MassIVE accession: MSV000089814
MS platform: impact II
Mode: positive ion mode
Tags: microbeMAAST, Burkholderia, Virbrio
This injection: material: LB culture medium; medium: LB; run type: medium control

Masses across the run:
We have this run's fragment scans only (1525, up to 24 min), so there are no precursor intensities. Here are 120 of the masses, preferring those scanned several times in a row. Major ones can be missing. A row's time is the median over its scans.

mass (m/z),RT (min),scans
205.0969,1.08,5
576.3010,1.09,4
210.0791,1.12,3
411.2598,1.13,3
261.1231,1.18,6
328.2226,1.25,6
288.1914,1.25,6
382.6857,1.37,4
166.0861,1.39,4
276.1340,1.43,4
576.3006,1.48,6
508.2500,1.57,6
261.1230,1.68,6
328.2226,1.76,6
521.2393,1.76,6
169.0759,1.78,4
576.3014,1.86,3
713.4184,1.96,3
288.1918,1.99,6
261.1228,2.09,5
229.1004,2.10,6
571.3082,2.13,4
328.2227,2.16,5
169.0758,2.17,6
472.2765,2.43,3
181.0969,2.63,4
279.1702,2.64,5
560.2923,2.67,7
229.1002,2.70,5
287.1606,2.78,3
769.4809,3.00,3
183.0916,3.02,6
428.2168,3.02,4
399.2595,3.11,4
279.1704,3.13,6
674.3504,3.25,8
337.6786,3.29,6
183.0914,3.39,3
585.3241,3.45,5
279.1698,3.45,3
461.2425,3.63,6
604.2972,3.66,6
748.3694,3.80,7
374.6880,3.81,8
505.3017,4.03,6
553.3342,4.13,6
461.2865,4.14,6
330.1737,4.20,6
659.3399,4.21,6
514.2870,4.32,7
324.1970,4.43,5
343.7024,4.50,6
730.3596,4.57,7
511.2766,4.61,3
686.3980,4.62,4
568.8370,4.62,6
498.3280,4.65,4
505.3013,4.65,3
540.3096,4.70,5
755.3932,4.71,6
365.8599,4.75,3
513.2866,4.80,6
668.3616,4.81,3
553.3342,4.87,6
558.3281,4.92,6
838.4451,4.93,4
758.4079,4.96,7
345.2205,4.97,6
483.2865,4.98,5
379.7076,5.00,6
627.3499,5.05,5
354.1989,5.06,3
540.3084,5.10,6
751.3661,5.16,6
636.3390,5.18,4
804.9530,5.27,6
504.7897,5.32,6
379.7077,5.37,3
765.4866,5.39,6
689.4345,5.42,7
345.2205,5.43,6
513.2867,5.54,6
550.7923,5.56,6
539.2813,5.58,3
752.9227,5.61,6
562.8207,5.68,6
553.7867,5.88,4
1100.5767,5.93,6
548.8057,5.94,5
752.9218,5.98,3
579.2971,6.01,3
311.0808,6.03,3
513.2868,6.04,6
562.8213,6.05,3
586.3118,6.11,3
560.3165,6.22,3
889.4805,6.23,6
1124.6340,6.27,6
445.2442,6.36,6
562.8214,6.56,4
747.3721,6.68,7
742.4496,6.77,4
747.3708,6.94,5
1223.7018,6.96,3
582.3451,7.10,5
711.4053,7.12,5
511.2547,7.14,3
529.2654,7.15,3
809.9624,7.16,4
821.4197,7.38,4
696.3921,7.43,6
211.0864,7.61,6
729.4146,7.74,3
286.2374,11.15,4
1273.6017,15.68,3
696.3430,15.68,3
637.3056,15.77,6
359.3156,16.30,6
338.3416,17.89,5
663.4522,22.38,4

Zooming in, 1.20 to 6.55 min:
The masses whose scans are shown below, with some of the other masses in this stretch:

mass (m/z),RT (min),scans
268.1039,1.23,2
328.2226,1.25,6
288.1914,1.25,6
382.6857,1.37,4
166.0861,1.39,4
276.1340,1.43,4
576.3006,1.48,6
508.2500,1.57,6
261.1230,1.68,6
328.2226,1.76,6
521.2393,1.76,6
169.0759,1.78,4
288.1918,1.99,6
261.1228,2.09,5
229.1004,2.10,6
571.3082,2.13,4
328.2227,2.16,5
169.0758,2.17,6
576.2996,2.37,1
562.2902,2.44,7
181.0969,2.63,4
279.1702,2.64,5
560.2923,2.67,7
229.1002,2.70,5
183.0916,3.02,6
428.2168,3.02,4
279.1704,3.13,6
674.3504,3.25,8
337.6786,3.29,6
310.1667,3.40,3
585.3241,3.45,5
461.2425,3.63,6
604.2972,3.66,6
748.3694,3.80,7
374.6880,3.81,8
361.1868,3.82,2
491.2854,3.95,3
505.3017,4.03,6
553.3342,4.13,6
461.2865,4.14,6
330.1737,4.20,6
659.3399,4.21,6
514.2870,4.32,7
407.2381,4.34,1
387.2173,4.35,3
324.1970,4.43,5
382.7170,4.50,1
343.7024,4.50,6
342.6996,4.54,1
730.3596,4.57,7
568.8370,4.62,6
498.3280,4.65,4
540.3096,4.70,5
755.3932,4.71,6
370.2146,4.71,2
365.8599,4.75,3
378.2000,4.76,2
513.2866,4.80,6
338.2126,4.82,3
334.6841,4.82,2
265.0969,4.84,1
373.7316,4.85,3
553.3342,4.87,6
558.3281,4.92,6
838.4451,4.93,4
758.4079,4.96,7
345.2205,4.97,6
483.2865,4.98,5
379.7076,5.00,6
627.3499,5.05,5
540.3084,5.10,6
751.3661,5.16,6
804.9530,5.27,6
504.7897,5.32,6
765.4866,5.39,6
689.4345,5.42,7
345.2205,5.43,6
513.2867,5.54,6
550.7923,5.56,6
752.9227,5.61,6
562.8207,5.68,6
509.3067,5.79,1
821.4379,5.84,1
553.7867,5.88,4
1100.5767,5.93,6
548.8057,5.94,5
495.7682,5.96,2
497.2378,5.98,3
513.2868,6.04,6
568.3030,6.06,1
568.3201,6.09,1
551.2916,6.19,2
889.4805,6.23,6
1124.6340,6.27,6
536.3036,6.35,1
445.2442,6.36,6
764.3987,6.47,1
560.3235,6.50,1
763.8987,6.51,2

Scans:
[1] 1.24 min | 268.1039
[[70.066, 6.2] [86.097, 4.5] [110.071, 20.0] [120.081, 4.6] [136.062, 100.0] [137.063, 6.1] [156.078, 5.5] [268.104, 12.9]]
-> Likely Adenosine, Nc1ncnc2c1ncn2C1OC(CO)C(O)C1O (C10H13N5O4, [M+H]+). Likely class: Purine nucleosides.
Peak assignments: 268.104 C10H14N5O4+ (precursor); 136.062 C5H6N5+ protonated adenine; 110.071 C5H8N3+; 70.066 C4H8N+
Possible structures for C10H13N5O4 [M+H]+ (probability): Adenosine, Nc1ncnc2c1ncn2C1OC(CO)C(O)C1O, p=88%; something else, p=12%

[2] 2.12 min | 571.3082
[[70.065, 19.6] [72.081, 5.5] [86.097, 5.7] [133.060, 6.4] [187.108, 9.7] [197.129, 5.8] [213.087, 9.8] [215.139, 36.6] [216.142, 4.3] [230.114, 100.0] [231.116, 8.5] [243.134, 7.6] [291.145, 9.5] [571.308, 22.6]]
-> By mass alone: 86.097 C5H12N+, 72.081 C4H10N+, 70.065 C4H8N+.

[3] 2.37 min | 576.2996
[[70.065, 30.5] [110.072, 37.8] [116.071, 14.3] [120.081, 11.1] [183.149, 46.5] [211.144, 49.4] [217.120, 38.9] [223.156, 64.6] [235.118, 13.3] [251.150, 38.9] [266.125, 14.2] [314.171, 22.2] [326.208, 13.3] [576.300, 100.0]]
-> Best ion formula, uncertain: C23H42N7O10+. The call may need more than this one scan.
Peak assignments: 576.300 C23H42N7O10+ (precursor); 326.208 C16H28N3O4+; 266.125 C11H16N5O3+; 223.156 C11H19N4O+; 217.120 C10H13N6+; 211.144 C11H19N2O2+; 116.071 C5H10NO2+; 110.072 C5H8N3+; 70.065 C4H8N+

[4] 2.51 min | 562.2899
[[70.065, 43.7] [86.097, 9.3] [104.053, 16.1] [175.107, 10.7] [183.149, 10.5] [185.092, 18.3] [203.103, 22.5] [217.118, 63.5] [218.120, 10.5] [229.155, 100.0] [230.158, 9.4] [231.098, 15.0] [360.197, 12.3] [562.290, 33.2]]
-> Ion C24H44N5O8S+, likely [M+H]+ of C24H43N5O8S; structure open.
Peak assignments: 562.290 C24H44N5O8S+ (precursor); 231.098 C9H15N2O5+; 217.118 C9H17N2O4+; 203.103 C8H15N2O4+; 185.092 C8H13N2O3+; 175.107 C7H15N2O3+; 104.053 C4H10NS+; 86.097 C5H12N+; 70.065 C4H8N+

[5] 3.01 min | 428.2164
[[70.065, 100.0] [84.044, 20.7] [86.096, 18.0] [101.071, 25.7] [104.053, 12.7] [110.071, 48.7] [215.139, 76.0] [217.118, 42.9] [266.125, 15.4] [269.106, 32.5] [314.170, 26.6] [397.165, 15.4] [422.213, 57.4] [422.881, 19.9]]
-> By mass alone: 110.071 C5H8N3+, 101.071 C4H9N2O+, 86.096 C5H12N+, 84.044 C4H6NO+, 70.065 C4H8N+.

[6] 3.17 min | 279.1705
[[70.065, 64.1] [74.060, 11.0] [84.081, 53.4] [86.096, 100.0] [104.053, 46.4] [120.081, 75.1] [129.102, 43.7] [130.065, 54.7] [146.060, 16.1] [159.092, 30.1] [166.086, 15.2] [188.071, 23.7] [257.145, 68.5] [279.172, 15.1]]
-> Ion C15H23N2O3+, likely [M+H]+ of C15H22N2O3; structure open.
Peak assignments: 279.172 C15H23N2O3+ (precursor); 166.086 C9H12NO2+; 159.092 C10H11N2+; 146.060 C9H8NO+; 130.065 C9H8N+; 129.102 C6H13N2O+; 86.096 C5H12N+; 84.081 C5H10N+; 74.060 C3H8NO+; 70.065 C4H8N+

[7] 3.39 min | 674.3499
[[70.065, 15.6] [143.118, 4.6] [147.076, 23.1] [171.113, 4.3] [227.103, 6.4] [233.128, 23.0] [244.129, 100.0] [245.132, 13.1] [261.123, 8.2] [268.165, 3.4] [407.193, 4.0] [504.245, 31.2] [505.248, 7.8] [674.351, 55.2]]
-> [M+H]+ of C32H47N7O9; a weak lead is CC(N)C(=O)NC(C(=O)N1CCCC1C(=O)NC(Cc1ccc(O)cc1)C(=O)N1CCCC1C(=O)NC(CCC(N)=O)C(=O)O)C(C)C or something close to it.
Peak assignments: 674.351 C32H48N7O9+ (precursor); 504.245 C24H34N5O7+; 261.123 C14H17N2O3+; 244.129 C10H18N3O4+; 233.128 C13H17N2O2+; 227.103 C10H15N2O4+; 171.113 C8H15N2O2+; 147.076 C5H11N2O3+; 143.118 C7H15N2O+; 70.065 C4H8N+

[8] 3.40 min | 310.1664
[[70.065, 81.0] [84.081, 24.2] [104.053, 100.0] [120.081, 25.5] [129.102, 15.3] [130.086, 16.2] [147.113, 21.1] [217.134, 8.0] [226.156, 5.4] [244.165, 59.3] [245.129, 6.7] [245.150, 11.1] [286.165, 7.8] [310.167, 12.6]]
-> By mass alone: 130.086 C6H12NO2+, 129.102 C6H13N2O+, 84.081 C5H10N+, 70.065 C4H8N+.

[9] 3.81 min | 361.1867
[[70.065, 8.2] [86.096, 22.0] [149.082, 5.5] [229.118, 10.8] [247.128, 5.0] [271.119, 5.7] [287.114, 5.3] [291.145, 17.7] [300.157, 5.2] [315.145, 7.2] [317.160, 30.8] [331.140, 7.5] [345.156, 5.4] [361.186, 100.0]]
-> Ion C18H25N4O4+, likely [M+H]+ of C18H24N4O4; structure open.
Peak assignments: 361.186 C18H25N4O4+ (precursor); 345.156 C17H21N4O4+ (loss of CH4); 331.140 C16H19N4O4+ (loss of C2H6); 317.160 C16H21N4O3+ (loss of C2H4O); 315.145 C16H19N4O3+ (loss of C2H6O); 300.157 C16H20N4O2+•; 291.145 C14H19N4O3+ (loss of C4H6O); 287.114 C14H15N4O3+ (loss of C4H10O); 271.119 C14H15N4O2+ (loss of C4H10O2); 229.118 C10H17N2O4+; 86.096 C5H12N+; 70.065 C4H8N+

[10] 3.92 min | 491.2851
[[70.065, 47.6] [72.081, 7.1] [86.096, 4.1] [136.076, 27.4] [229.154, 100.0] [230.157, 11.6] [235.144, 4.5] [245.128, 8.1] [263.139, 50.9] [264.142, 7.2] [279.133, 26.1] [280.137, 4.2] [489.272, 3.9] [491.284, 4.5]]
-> Ion C25H39N4O6+, likely [M+H]+ of C25H38N4O6; structure open.
Peak assignments: 491.284 C25H39N4O6+ (precursor); 279.133 C14H19N2O4+; 263.139 C14H19N2O3+; 245.128 C14H17N2O2+; 235.144 C13H19N2O2+; 136.076 C8H10NO+; 86.096 C5H12N+; 72.081 C4H10N+; 70.065 C4H8N+

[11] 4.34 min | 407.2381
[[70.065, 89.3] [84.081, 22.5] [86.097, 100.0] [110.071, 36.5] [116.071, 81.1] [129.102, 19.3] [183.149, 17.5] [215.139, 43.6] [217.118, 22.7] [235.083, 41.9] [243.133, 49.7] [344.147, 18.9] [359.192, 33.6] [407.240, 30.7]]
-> By mass alone: 129.102 C6H13N2O+, 116.071 C5H10NO2+, 110.071 C5H8N3+, 86.097 C5H12N+, 84.081 C5H10N+, 70.065 C4H8N+. Candidate ion formulas, none certain: C18H35N2O8+, score 0.24.

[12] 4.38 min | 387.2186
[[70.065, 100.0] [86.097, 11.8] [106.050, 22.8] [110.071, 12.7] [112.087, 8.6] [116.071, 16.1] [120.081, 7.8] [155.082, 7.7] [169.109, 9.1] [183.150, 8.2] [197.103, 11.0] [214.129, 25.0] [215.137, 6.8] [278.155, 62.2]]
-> By mass alone: 155.082 C7H11N2O2+, 116.071 C5H10NO2+, 112.087 C5H10N3+, 110.071 C5H8N3+, 106.050 C3H8NO3+, 86.097 C5H12N+, 70.065 C4H8N+.

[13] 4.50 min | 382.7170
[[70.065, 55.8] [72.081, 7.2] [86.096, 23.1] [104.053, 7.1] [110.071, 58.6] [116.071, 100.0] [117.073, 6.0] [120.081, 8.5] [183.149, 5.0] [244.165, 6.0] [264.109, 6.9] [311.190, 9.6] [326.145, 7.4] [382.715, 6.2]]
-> By mass alone: 116.071 C5H10NO2+, 110.071 C5H8N3+, 86.096 C5H12N+, 72.081 C4H10N+, 70.065 C4H8N+.

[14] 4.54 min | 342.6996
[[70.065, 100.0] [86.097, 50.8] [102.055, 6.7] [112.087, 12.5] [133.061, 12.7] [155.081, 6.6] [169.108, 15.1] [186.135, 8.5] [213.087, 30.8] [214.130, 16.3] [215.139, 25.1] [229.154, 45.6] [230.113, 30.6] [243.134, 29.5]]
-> By mass alone: 112.087 C5H10N3+, 102.055 C4H8NO2+, 86.097 C5H12N+, 70.065 C4H8N+.

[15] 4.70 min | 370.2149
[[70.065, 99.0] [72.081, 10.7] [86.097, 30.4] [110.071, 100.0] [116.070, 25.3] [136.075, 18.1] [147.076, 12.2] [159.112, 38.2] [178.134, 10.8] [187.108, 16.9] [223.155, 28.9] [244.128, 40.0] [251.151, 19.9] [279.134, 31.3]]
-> By mass alone: 147.076 C5H11N2O3+, 116.070 C5H10NO2+, 110.071 C5H8N3+, 86.097 C5H12N+, 72.081 C4H10N+, 70.065 C4H8N+. Candidate ion formulas, none certain: C18H32N3O3S+, score 0.16.

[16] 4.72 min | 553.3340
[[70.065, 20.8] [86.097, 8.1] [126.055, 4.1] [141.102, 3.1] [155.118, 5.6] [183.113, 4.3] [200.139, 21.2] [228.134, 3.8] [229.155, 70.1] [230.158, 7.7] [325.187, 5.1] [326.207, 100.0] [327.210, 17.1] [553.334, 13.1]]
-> [M+H]+ of C26H44N6O7; a weak lead is CCC(C)C(NC(=O)C(N)CC(N)=O)C(=O)N1CCCC1C(=O)N1CCCC1C(=O)NC(CC(C)C)C(=O)O or something close to it.
Peak assignments: 553.334 C26H45N6O7+ (precursor); 326.207 C16H28N3O4+; 325.187 C15H25N4O4+; 200.139 C9H18N3O2+; 183.113 C9H15N2O2+; 155.118 C8H15N2O+; 126.055 C6H8NO2+; 86.097 C5H12N+; 70.065 C4H8N+

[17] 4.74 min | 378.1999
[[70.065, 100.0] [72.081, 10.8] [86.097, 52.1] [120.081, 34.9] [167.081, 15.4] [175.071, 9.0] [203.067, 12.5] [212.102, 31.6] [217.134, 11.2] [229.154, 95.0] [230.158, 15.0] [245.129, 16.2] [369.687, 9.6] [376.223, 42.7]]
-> By mass alone: 167.081 C8H11N2O2+, 86.097 C5H12N+, 72.081 C4H10N+, 70.065 C4H8N+.

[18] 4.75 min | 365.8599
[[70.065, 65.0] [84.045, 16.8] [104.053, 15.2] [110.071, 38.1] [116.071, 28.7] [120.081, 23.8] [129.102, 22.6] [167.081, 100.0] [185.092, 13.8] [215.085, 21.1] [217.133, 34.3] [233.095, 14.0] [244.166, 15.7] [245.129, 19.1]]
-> By mass alone: 129.102 C6H13N2O+, 116.071 C5H10NO2+, 110.071 C5H8N3+, 84.045 C4H6NO+, 70.065 C4H8N+.

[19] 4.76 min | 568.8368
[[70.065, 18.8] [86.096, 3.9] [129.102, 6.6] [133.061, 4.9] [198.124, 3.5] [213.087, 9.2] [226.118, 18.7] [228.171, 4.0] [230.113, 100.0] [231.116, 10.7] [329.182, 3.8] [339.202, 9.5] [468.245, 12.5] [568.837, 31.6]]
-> By mass alone: 129.102 C6H13N2O+, 70.065 C4H8N+.

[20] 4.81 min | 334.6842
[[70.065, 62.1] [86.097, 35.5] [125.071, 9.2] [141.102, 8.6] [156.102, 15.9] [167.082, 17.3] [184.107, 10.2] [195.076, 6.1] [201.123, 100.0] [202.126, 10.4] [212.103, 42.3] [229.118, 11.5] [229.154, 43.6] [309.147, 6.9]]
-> By mass alone: 125.071 C6H9N2O+, 86.097 C5H12N+, 70.065 C4H8N+.

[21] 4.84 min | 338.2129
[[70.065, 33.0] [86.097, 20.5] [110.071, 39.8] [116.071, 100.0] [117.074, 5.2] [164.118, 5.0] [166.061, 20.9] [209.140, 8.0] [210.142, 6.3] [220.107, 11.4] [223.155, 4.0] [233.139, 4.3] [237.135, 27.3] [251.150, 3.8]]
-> By mass alone: 116.071 C5H10NO2+, 110.071 C5H8N3+, 86.097 C5H12N+, 70.065 C4H8N+.

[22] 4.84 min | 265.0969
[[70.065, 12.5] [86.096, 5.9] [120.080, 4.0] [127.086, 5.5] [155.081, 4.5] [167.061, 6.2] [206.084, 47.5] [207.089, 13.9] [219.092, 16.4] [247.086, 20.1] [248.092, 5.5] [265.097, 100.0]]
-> Likely Perlolyrine, OCc1ccc(-c2nccc3c2[nH]c2ccccc23)o1 (C16H12N2O2, [M+H]+).
Peak assignments: 265.097 C16H13N2O2+ (precursor); 247.086 C16H11N2O+ (loss of H2O); 219.092 C15H11N2+ (loss of CH2O2); 206.084 C14H10N2+•; 167.061 C11H7N2+ (loss of C5H6O2)
Possible structures for C16H12N2O2 [M+H]+ (probability): Perlolyrine, OCc1ccc(-c2nccc3c2[nH]c2ccccc23)o1, p=71%; something else, p=29%

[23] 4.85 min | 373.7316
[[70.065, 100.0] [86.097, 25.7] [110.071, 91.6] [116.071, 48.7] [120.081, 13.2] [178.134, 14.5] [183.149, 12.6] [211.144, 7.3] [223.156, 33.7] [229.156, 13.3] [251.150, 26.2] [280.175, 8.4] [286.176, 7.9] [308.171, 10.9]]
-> By mass alone: 116.071 C5H10NO2+, 110.071 C5H8N3+, 86.097 C5H12N+, 70.065 C4H8N+.

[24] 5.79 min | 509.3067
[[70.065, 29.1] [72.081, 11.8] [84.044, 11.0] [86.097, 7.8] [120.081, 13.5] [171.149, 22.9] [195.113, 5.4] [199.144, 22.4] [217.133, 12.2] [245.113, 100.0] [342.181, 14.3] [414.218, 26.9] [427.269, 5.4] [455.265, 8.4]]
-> By mass alone: 171.149 C9H19N2O+, 86.097 C5H12N+, 84.044 C4H6NO+, 72.081 C4H10N+, 70.065 C4H8N+.

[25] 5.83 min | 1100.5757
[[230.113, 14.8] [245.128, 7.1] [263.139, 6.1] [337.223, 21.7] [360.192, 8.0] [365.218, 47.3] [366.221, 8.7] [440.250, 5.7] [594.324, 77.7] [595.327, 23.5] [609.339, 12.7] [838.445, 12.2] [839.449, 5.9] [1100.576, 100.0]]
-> Ion formula C55H78N11O13+; adduct and structure open. Likely class: Carboxylic acids and derivatives.
Peak assignments: 1100.576 C55H78N11O13+ (precursor); 360.192 C19H26N3O4+; 263.139 C14H19N2O3+; 245.128 C14H17N2O2+; 230.113 C9H16N3O4+

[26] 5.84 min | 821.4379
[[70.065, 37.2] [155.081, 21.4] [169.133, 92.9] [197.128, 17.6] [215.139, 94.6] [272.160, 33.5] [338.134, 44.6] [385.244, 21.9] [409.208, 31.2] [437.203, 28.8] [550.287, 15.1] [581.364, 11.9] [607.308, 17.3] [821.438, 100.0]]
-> By mass alone: 169.133 C9H17N2O+, 70.065 C4H8N+.

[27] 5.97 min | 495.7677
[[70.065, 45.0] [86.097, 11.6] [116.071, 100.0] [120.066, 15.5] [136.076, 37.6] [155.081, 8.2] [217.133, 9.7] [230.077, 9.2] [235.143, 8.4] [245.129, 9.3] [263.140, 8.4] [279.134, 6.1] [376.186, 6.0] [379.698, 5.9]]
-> By mass alone: 155.081 C7H11N2O2+, 136.076 C8H10NO+, 116.071 C5H10NO2+, 86.097 C5H12N+, 70.065 C4H8N+.

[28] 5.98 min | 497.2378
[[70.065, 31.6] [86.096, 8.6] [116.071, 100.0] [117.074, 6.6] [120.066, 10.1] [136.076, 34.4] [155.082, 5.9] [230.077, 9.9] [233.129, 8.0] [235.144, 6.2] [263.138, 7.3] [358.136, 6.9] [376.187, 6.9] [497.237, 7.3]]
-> By mass alone: 155.082 C7H11N2O2+, 136.076 C8H10NO+, 116.071 C5H10NO2+, 86.096 C5H12N+, 70.065 C4H8N+.

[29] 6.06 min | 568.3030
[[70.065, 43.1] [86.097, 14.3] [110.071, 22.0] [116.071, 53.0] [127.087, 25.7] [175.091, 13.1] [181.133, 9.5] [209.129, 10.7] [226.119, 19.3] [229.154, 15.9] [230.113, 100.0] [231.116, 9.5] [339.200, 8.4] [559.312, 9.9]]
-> By mass alone: 127.087 C6H11N2O+, 116.071 C5H10NO2+, 110.071 C5H8N3+, 86.097 C5H12N+, 70.065 C4H8N+.

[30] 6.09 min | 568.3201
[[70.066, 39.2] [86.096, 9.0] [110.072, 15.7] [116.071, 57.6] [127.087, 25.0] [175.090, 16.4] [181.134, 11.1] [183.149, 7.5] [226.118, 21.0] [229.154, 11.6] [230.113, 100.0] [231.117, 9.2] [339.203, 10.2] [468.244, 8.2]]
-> By mass alone: 127.087 C6H11N2O+, 116.071 C5H10NO2+, 110.072 C5H8N3+, 86.096 C5H12N+, 70.066 C4H8N+. Candidate ion formulas, none certain: C32H46N3O4S+, score 0.14.

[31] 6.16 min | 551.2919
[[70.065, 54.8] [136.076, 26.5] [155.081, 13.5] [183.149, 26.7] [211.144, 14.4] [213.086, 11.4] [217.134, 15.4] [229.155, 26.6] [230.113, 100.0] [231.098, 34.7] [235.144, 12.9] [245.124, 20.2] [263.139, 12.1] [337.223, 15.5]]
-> By mass alone: 136.076 C8H10NO+, 70.065 C4H8N+. Candidate ion formulas, none certain: C23H43N4O11+, score 0.13.

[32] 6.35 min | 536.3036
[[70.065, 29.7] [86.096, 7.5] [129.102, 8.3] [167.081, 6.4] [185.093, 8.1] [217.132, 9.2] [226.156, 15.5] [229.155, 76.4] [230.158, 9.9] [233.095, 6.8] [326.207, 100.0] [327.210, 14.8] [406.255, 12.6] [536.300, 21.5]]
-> By mass alone: 86.096 C5H12N+, 70.065 C4H8N+.

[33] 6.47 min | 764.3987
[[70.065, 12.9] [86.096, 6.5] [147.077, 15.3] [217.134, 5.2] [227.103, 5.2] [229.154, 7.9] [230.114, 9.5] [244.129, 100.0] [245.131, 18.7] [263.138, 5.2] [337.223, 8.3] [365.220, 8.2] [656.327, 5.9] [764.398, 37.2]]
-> By mass alone: 147.077 C5H11N2O3+, 86.096 C5H12N+, 70.065 C4H8N+.

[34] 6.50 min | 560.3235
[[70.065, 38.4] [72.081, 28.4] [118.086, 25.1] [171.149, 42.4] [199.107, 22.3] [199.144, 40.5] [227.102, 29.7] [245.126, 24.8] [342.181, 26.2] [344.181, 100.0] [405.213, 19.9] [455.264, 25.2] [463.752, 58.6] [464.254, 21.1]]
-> By mass alone: 118.086 C5H12NO2+, 72.081 C4H10N+, 70.065 C4H8N+.

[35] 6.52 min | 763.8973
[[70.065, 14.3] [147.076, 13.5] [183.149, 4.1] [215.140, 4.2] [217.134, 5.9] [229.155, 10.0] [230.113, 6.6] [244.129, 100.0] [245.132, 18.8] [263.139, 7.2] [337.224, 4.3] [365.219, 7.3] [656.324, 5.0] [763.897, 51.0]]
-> By mass alone: 147.076 C5H11N2O3+, 70.065 C4H8N+.

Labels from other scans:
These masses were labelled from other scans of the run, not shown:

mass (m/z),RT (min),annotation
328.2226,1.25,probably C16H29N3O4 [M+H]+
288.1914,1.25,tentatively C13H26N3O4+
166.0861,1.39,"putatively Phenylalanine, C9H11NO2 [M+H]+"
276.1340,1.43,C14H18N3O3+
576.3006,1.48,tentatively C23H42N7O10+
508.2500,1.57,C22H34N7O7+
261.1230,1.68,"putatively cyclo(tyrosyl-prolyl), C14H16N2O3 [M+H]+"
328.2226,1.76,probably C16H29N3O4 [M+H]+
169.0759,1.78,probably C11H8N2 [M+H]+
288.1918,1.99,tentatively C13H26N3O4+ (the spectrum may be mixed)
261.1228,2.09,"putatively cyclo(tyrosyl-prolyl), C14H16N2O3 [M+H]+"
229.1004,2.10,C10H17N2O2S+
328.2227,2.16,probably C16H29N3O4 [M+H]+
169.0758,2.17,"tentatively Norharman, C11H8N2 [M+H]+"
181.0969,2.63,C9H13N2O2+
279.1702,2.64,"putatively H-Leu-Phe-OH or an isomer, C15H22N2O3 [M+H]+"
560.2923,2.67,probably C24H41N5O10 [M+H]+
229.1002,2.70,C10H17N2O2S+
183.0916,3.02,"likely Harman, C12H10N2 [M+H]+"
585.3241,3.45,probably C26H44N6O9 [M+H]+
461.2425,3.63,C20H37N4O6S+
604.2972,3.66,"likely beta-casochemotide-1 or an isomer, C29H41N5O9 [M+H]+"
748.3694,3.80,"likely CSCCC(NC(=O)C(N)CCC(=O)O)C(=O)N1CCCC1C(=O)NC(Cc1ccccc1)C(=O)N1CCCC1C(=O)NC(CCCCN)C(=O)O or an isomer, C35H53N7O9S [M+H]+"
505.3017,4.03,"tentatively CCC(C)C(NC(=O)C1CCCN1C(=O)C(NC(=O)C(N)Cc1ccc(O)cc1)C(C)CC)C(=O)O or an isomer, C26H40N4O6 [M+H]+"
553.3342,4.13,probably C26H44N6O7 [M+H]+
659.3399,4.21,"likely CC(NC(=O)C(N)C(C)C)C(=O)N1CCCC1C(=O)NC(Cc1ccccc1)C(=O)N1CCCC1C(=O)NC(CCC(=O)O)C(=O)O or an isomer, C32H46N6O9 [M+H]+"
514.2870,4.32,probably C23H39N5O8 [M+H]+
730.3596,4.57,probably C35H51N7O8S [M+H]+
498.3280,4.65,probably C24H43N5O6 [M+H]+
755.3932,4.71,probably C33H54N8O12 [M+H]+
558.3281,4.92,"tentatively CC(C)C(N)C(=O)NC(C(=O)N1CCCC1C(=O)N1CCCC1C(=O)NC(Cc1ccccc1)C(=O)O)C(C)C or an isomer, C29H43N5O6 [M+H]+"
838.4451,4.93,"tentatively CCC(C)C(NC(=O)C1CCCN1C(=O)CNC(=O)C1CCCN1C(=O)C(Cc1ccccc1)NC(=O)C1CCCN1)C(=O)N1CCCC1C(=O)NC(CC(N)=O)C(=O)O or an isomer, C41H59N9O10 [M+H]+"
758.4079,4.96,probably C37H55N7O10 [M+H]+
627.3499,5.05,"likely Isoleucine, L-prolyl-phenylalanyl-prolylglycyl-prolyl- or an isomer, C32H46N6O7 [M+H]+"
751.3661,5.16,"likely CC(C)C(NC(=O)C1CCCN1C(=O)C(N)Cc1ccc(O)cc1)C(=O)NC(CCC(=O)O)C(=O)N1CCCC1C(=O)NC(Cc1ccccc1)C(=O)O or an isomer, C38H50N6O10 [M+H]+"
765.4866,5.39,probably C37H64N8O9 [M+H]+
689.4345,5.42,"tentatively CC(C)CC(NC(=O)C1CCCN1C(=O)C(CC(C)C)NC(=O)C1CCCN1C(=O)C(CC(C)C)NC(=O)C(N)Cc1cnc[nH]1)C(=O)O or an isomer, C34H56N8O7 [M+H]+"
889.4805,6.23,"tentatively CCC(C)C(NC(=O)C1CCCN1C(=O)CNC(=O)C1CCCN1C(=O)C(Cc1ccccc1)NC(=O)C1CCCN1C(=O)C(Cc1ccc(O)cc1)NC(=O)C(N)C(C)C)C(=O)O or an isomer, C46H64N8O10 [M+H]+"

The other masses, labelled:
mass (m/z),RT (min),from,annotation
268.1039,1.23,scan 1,"likely Adenosine, C10H13N5O4 [M+H]+"
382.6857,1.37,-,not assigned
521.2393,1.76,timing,probably [2M+H]+ of the molecule that gives 261.1230 (putatively cyclo(tyrosyl-prolyl))
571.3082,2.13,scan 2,not assigned
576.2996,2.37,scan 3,tentatively C23H42N7O10+
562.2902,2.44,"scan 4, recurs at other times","probably C24H43N5O8S [M+H]+ (perhaps background, or a peak's tail)"
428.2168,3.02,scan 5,not assigned
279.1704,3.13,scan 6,probably C15H22N2O3 [M+H]+
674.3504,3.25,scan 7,"tentatively CC(N)C(=O)NC(C(=O)N1CCCC1C(=O)NC(Cc1ccc(O)cc1)C(=O)N1CCCC1C(=O)NC(CCC(N)=O)C(=O)O)C(C)C or an isomer, C32H47N7O9 [M+H]+"
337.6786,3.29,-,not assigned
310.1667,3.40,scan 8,not assigned
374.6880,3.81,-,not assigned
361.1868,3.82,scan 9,probably C18H24N4O4 [M+H]+
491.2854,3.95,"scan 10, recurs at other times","probably C25H38N4O6 [M+H]+ (perhaps background, or a peak's tail)"
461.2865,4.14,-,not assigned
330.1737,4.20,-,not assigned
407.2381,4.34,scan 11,not assigned
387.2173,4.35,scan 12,not assigned
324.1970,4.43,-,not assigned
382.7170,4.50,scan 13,not assigned
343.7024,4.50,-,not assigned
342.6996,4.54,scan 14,not assigned
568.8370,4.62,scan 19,not assigned
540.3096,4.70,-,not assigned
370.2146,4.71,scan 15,not assigned
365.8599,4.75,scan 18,not assigned
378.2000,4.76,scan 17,not assigned
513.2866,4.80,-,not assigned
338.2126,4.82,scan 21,not assigned
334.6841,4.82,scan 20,not assigned
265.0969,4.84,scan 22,"likely Perlolyrine, C16H12N2O2 [M+H]+"
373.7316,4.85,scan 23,not assigned
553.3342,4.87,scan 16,"tentatively CCC(C)C(NC(=O)C(N)CC(N)=O)C(=O)N1CCCC1C(=O)N1CCCC1C(=O)NC(CC(C)C)C(=O)O or an isomer, C26H44N6O7 [M+H]+"
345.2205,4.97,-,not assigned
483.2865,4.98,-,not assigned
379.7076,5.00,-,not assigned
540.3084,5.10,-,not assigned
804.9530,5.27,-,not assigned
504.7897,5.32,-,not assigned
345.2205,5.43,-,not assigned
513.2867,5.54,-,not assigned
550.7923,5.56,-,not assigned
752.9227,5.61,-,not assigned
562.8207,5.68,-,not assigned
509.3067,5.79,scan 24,not assigned
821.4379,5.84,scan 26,not assigned
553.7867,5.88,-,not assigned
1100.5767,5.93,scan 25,C55H78N11O13+
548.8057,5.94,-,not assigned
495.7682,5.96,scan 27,not assigned
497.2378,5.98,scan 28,not assigned
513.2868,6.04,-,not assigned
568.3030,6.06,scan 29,not assigned
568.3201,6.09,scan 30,not assigned
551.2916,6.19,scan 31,not assigned
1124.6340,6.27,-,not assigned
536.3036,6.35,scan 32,not assigned
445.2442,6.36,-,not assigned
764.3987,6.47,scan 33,not assigned
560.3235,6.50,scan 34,not assigned
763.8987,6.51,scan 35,not assigned

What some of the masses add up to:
- At 1.68 min, 2 masses probably come from one molecule, putatively cyclo(tyrosyl-prolyl) (C14H16N2O3): 261.1230 [M+H]+ and 521.2393 [2M+H]+.